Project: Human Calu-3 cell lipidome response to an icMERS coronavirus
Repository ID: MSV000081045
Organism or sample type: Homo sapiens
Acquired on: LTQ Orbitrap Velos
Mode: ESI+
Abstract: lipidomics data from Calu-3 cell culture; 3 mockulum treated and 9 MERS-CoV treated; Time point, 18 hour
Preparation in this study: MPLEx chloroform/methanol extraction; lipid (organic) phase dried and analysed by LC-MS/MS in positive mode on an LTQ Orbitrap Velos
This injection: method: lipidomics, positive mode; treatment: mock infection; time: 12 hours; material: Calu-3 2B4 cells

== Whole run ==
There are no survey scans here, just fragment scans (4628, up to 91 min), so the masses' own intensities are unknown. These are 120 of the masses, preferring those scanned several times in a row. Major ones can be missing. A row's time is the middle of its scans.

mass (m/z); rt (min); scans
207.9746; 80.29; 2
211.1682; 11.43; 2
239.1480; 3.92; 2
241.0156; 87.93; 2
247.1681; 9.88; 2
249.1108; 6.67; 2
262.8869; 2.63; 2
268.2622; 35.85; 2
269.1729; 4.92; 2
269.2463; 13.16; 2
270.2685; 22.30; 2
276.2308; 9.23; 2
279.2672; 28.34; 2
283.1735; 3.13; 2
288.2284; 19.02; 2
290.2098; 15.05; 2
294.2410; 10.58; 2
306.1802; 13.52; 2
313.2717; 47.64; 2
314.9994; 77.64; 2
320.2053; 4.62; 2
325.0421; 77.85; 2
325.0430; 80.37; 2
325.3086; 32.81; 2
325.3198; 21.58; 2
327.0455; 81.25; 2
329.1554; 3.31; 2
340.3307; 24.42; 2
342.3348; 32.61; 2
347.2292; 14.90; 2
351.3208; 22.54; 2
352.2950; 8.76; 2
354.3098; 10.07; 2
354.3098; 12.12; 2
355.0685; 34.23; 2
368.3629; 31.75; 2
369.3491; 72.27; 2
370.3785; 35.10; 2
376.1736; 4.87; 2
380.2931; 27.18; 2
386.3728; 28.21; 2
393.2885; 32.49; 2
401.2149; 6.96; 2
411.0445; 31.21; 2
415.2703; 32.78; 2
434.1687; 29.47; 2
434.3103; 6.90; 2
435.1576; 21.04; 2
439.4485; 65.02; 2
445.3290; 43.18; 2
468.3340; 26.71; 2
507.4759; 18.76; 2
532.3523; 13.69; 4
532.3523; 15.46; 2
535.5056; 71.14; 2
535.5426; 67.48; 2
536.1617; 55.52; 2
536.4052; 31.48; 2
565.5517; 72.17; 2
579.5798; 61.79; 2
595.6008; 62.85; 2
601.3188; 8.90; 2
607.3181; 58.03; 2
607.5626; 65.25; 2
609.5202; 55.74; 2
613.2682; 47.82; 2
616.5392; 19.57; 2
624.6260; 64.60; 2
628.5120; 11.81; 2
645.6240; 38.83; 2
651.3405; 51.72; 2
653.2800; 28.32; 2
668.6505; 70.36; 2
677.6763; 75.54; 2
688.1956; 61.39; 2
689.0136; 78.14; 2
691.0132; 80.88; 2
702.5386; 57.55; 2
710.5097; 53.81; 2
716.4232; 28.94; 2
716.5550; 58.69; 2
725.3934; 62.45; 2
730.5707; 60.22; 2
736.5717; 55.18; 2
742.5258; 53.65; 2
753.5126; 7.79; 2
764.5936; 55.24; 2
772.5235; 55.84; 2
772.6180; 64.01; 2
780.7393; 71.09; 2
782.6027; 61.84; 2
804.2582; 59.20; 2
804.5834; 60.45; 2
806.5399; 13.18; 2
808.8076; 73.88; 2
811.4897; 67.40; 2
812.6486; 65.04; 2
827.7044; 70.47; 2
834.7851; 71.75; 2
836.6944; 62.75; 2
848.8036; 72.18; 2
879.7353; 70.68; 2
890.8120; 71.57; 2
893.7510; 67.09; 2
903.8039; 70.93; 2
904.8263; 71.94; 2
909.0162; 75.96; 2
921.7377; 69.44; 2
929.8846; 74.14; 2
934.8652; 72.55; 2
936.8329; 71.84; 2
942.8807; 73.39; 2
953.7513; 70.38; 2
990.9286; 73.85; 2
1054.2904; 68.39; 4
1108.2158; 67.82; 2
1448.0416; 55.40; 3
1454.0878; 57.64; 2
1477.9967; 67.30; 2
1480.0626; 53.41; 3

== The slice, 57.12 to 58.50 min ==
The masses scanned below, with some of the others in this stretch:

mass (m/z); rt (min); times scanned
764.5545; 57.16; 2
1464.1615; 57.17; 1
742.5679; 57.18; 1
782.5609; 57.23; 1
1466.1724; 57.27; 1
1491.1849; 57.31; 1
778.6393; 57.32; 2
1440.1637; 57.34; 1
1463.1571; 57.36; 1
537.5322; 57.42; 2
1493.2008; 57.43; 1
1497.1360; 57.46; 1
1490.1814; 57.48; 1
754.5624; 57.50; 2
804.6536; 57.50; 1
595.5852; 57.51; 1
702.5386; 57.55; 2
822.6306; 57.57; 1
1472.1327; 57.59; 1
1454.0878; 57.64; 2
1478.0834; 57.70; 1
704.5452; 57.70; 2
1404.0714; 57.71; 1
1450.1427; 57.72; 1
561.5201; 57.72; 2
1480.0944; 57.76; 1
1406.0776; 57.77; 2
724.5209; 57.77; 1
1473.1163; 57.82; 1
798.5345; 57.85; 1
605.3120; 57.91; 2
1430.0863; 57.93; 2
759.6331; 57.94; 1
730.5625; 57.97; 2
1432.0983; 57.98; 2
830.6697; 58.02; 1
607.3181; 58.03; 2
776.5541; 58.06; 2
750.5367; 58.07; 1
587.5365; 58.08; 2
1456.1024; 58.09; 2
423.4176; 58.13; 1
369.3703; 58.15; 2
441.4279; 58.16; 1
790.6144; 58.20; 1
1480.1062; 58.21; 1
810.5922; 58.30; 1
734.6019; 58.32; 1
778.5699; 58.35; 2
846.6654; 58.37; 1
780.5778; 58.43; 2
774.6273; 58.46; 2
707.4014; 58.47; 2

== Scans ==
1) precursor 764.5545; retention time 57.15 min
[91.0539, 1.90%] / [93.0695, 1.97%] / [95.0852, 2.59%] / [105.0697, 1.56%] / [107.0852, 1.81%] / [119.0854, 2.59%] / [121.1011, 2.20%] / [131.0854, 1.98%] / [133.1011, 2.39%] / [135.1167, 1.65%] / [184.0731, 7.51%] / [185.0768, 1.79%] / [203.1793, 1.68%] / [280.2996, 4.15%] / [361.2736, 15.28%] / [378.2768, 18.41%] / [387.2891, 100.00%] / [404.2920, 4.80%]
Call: The ion is C44H79NO7P+.

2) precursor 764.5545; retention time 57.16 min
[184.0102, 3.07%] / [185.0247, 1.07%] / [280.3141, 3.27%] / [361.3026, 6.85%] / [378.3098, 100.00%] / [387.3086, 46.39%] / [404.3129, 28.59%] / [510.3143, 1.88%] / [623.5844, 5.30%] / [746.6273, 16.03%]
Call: The ion is C44H79NO7P+. This scan alone may not settle the call.

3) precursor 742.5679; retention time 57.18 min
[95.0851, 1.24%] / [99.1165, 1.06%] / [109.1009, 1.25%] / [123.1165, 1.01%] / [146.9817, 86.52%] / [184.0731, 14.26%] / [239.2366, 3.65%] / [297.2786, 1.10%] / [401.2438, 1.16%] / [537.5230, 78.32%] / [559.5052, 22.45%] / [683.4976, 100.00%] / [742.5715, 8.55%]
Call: Ion formula probably C40H82NNaO7P+. Likely class: Glycerophospholipids.

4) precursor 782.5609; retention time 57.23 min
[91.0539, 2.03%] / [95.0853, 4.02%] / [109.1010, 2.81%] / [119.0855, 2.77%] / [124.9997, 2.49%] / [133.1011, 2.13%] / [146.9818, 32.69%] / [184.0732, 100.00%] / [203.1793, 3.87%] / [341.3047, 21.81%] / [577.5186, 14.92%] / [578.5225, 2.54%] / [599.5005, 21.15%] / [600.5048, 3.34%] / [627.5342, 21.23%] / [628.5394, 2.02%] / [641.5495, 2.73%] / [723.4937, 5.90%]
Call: Ion formula probably C42H82NNaO8P+.

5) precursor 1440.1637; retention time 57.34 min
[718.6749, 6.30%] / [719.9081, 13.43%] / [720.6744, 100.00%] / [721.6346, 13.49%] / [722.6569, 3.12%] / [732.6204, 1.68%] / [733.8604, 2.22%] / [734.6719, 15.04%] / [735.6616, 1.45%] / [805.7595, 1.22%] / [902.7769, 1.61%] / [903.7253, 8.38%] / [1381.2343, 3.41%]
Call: Ion formula probably C80H165N2O14P2+. Another ion of the same compound would help confirm this. Much of the strong signal is not assigned to this ion.

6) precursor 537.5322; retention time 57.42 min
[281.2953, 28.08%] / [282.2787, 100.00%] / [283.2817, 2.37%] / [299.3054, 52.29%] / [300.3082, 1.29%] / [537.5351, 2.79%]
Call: [M+H]+ of C34H68N2O2; probably N-[2-(hexadecanoylamino)ethyl]hexadecanamide, CCCCCCCCCCCCCCCC(=O)NCCNC(=O)CCCCCCCCCCCCCCC or a near isomer.

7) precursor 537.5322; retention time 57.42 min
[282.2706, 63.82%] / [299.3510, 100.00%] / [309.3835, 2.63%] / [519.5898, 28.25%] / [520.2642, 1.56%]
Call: The ion is C34H69N2O2+. This scan alone may not settle the call. Much of the strong signal is not assigned to this ion.

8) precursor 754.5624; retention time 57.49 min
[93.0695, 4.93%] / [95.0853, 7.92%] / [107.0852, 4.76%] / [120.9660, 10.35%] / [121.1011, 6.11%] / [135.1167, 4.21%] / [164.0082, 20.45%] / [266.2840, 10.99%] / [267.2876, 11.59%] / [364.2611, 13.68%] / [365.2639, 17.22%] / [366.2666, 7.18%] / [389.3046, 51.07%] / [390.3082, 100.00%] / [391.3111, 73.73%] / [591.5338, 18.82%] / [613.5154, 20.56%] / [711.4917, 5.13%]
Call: By mass alone: 121.1011 C9H13+, 95.0853 C7H11+.

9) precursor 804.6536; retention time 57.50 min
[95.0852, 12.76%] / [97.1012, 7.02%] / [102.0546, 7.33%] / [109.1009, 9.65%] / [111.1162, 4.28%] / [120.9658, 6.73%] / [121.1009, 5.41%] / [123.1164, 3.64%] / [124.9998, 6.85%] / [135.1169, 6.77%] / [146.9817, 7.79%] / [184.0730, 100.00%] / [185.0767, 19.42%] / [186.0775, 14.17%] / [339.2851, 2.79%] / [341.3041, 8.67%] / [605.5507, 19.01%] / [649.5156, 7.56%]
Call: By mass alone: 135.1169 C10H15+, 109.1009 C8H13+, 102.0546 C4H8NO2+, 97.1012 C7H13+, 95.0852 C7H11+.

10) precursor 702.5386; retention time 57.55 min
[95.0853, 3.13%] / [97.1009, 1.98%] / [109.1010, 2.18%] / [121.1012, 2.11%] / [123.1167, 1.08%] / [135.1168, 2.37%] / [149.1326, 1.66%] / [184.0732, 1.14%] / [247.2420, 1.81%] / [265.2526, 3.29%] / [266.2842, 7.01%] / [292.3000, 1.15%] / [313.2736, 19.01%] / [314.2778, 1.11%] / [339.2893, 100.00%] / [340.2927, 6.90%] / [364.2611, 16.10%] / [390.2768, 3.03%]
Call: C39H77NO7P+; most likely C39H76NO7P as [M+H]+. No structure assigned.

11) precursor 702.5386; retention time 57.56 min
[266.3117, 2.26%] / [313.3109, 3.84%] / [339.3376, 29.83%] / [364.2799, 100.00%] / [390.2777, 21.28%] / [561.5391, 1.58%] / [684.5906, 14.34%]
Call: Ion formula probably C39H77NO7P+.

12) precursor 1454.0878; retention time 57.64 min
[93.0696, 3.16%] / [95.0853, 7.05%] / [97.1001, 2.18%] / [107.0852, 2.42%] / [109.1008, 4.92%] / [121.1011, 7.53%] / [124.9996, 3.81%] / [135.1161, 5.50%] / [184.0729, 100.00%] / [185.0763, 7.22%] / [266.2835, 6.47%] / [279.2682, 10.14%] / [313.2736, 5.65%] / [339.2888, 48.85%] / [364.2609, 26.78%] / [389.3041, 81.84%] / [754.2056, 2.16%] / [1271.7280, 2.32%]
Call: By mass alone: 135.1161 C10H15+, 121.1011 C9H13+, 95.0853 C7H11+.

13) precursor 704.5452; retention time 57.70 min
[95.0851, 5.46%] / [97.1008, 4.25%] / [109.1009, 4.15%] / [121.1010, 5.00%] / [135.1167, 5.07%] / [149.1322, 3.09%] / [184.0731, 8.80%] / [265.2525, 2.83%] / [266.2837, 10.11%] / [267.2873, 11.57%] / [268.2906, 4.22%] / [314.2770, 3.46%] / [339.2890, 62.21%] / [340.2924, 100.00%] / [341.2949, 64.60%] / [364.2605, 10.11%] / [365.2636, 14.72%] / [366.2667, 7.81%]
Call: Ion formula probably C39H77NO7P+. The selected precursor is its M+2 isotope peak.

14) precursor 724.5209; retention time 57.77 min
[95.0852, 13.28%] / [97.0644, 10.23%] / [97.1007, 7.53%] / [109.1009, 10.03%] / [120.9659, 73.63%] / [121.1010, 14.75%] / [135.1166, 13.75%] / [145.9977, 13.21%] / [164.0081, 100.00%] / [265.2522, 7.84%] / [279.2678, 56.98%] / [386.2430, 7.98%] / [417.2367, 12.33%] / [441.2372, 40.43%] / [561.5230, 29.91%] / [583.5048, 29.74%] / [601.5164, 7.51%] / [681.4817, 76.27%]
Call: C39H76NNaO7P+; most likely C39H76NO7P as [M+Na]+. No structure assigned.

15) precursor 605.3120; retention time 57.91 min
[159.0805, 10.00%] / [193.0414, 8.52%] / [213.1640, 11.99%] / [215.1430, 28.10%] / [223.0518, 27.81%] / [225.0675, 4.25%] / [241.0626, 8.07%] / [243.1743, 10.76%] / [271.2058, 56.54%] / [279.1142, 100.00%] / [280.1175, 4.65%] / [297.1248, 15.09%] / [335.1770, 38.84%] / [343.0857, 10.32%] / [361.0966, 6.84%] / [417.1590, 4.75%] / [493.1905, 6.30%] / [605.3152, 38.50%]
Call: [M+H]+, C33H50O6P2, CC(C)(C)c1ccc(OP2OCC3(CO2)COP(Oc2ccc(C(C)(C)C)cc2C(C)(C)C)OC3)c(C(C)(C)C)c1, Bis (2,4-di-tert-butylphenyl) pentaerythritol diphosphite [level 2]

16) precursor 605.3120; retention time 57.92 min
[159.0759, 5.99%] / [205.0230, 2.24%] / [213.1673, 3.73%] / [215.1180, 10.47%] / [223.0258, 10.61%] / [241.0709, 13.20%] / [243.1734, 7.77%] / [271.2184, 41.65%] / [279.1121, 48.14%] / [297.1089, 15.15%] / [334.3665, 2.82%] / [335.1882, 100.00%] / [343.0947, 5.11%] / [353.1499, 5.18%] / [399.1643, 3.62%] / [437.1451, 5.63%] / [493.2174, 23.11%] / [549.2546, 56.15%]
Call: [M+H]+ of C33H50O6P2, probably Bis (2,4-di-tert-butylphenyl) pentaerythritol diphosphite, CC(C)(C)c1ccc(OP2OCC3(CO2)COP(Oc2ccc(C(C)(C)C)cc2C(C)(C)C)OC3)c(C(C)(C)C)c1. This scan alone may not settle the call.
Possible structures for C33H50O6P2 [M+H]+ (probability): Bis (2,4-di-tert-butylphenyl) pentaerythritol diphosphite, CC(C)(C)c1ccc(OP2OCC3(CO2)COP(Oc2ccc(C(C)(C)C)cc2C(C)(C)C)OC3)c(C(C)(C)C)c1 (73%) | something else (27%)

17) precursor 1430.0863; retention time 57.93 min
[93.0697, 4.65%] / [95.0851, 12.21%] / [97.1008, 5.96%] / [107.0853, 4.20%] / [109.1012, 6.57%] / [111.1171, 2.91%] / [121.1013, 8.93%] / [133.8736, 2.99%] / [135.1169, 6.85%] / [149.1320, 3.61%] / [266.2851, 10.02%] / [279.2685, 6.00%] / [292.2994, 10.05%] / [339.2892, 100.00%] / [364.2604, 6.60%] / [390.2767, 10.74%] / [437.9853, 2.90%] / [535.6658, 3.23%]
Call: By mass alone: 135.1169 C10H15+, 121.1013 C9H13+, 109.1012 C8H13+, 97.1008 C7H13+, 95.0851 C7H11+.

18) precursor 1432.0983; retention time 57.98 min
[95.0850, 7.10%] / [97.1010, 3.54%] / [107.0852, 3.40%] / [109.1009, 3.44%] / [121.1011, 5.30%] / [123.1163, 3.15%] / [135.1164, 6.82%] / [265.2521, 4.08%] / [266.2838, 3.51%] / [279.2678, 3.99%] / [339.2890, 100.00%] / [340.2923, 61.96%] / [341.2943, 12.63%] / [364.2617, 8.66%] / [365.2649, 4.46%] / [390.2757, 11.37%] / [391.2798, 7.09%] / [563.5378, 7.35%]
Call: By mass alone: 135.1164 C10H15+, 121.1011 C9H13+, 95.0850 C7H11+.

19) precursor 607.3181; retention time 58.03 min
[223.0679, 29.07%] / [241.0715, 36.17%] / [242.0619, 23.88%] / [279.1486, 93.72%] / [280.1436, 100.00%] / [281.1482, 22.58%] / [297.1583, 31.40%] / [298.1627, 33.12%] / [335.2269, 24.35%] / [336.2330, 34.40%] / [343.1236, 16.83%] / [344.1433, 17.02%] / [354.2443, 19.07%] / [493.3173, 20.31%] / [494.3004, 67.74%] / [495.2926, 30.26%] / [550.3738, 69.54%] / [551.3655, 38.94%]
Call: Ion formula probably C33H51O6P2+. The selected precursor is its M+2 isotope peak.

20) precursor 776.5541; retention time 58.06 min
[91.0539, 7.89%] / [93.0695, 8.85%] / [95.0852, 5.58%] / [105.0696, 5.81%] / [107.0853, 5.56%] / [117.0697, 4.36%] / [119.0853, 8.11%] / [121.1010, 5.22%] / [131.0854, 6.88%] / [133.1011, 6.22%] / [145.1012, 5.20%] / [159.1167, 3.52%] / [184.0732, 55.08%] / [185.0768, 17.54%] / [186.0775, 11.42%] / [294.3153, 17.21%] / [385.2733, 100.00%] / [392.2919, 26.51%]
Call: The ion is C45H79NO7P+.

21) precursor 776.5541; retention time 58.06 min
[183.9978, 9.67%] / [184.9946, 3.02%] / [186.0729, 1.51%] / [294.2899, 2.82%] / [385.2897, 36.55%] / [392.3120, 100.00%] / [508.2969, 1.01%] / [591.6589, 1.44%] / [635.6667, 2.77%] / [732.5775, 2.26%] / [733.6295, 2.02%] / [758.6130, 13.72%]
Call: Ion formula probably C45H79NO7P+. This scan alone may not settle the call.

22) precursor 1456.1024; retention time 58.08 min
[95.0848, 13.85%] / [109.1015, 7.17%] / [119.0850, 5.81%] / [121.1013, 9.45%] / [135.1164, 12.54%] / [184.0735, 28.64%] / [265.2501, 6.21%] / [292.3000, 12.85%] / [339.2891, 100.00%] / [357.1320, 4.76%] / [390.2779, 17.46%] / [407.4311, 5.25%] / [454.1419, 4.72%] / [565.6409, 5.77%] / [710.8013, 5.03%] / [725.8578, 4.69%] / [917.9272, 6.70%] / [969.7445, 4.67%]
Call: Likely the lipid PE O-36:3 (C41H78NO7P, [2M+H]+). Another ion of the same compound would help confirm this.

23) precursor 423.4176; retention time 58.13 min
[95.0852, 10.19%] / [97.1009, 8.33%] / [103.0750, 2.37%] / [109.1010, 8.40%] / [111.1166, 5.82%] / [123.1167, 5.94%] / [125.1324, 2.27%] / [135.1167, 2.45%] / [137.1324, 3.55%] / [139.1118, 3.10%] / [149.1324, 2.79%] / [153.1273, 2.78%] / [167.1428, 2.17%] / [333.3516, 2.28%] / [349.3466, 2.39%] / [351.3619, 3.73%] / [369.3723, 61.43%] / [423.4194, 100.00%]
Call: Formula C28H54O2 ([M+H]+), rings plus double bonds: 2. No structure assigned.

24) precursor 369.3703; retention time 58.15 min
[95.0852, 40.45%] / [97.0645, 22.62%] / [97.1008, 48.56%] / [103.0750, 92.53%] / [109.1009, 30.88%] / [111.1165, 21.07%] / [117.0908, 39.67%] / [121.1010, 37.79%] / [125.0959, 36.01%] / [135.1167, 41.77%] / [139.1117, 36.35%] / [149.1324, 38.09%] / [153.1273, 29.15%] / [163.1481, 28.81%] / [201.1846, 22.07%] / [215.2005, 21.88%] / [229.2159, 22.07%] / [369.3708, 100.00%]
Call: Ion formula probably C24H49O2+.

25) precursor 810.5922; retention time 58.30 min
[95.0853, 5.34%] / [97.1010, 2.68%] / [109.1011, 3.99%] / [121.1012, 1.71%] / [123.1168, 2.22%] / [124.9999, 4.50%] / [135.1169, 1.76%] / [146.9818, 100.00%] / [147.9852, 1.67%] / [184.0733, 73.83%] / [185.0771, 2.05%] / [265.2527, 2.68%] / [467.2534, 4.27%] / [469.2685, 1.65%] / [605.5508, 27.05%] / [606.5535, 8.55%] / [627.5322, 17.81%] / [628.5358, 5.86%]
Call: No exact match. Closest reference: PC 34:1 ([M+Na]+ 782.5670), shifted by +28.0313 (+C2H4). 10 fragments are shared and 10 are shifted. That gives C44H86NO8P ([M+Na]+). The link is tentative.

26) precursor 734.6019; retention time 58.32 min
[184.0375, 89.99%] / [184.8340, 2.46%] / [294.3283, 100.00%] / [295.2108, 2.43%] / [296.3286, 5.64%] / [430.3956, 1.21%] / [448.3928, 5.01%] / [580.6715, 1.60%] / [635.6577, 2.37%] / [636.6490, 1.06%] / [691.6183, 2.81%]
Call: Ion formula probably C41H85NO7P+. This scan alone may not settle the call.

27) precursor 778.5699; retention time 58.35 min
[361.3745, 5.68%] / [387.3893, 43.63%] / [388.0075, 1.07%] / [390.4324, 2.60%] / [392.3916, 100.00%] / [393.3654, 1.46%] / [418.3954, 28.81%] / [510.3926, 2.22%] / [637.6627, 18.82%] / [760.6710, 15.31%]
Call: The ion is C45H81NO7P+. This scan alone may not settle the call.

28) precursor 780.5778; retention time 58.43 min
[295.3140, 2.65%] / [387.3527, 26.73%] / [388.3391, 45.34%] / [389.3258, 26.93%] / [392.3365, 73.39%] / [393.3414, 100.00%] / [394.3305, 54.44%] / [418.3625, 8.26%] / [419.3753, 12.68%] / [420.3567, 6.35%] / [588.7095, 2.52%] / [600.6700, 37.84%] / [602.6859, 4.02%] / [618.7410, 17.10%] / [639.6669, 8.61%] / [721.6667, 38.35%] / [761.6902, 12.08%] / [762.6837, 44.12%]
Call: Ion formula probably C45H81NO7P+. The selected precursor is its M+2 isotope peak.

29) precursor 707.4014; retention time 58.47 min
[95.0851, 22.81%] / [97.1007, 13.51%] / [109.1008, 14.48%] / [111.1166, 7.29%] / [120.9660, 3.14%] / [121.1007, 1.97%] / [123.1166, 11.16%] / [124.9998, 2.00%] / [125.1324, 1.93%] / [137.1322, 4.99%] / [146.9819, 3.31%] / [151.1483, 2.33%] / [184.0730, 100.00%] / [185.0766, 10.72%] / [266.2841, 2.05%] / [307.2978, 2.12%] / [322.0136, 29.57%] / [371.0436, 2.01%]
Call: By mass alone: 123.1166 C9H15+, 111.1166 C8H15+, 109.1008 C8H13+, 97.1007 C7H13+, 95.0851 C7H11+.

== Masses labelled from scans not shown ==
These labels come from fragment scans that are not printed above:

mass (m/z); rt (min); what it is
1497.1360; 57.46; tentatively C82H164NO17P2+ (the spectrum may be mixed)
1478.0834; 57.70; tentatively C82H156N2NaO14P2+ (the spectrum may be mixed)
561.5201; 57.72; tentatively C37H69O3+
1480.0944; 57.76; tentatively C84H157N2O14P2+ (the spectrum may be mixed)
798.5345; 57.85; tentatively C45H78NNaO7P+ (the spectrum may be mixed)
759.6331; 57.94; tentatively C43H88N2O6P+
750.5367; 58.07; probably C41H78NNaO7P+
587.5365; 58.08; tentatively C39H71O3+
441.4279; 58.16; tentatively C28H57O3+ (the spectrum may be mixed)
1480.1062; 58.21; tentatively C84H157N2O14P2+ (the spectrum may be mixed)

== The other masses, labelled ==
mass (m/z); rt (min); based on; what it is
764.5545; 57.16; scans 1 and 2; C44H79NO7P+
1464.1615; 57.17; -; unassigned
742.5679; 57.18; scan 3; tentatively C40H82NNaO7P+
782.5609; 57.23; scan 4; tentatively C42H82NNaO8P+
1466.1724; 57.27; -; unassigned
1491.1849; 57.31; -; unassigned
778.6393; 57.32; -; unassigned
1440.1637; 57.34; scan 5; tentatively C80H165N2O14P2+ (the spectrum may be mixed)
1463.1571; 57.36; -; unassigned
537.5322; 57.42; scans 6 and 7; likely N-[2-(hexadecanoylamino)ethyl]hexadecanamide or an isomer, C34H68N2O2 [M+H]+, usually a lab contaminant
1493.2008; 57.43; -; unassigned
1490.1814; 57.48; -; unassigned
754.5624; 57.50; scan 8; unassigned
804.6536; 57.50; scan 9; unassigned
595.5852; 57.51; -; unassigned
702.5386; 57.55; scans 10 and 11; probably C39H76NO7P [M+H]+
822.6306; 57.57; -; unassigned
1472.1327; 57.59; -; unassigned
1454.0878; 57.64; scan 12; unassigned
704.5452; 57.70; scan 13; perhaps an isotope peak of C39H77NO7P+
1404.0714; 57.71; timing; probably [2M+H]+ of the molecule that gives 724.5209 (C39H76NO7P)
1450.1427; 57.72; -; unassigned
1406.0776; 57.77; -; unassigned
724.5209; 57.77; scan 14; probably C39H76NO7P [M+Na]+
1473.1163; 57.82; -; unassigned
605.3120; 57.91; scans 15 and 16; putatively Bis (2,4-di-tert-butylphenyl) pentaerythritol diphosphite, C33H50O6P2 [M+H]+, usually a lab contaminant
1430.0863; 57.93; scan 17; unassigned
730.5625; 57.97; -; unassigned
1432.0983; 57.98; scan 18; unassigned
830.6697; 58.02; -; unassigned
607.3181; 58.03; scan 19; perhaps an isotope peak of C33H51O6P2+
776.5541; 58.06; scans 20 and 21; C45H79NO7P+
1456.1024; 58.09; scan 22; likely PE O-36:3, C41H78NO7P [2M+H]+
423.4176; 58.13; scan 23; probably C28H54O2 [M+H]+
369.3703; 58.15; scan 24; tentatively C24H49O2+
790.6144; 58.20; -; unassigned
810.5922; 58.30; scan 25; probably C44H86NO8P [M+Na]+
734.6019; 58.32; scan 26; tentatively C41H85NO7P+
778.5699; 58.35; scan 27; probably C45H81NO7P+
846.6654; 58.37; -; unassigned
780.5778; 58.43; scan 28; perhaps an isotope peak of C45H81NO7P+
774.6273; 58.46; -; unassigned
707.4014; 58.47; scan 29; unassigned

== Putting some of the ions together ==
- At 57.77 min, 2 masses probably come from one molecule, C39H76NO7P: 724.5209 [M+Na]+ and 1404.0714 [2M+H]+.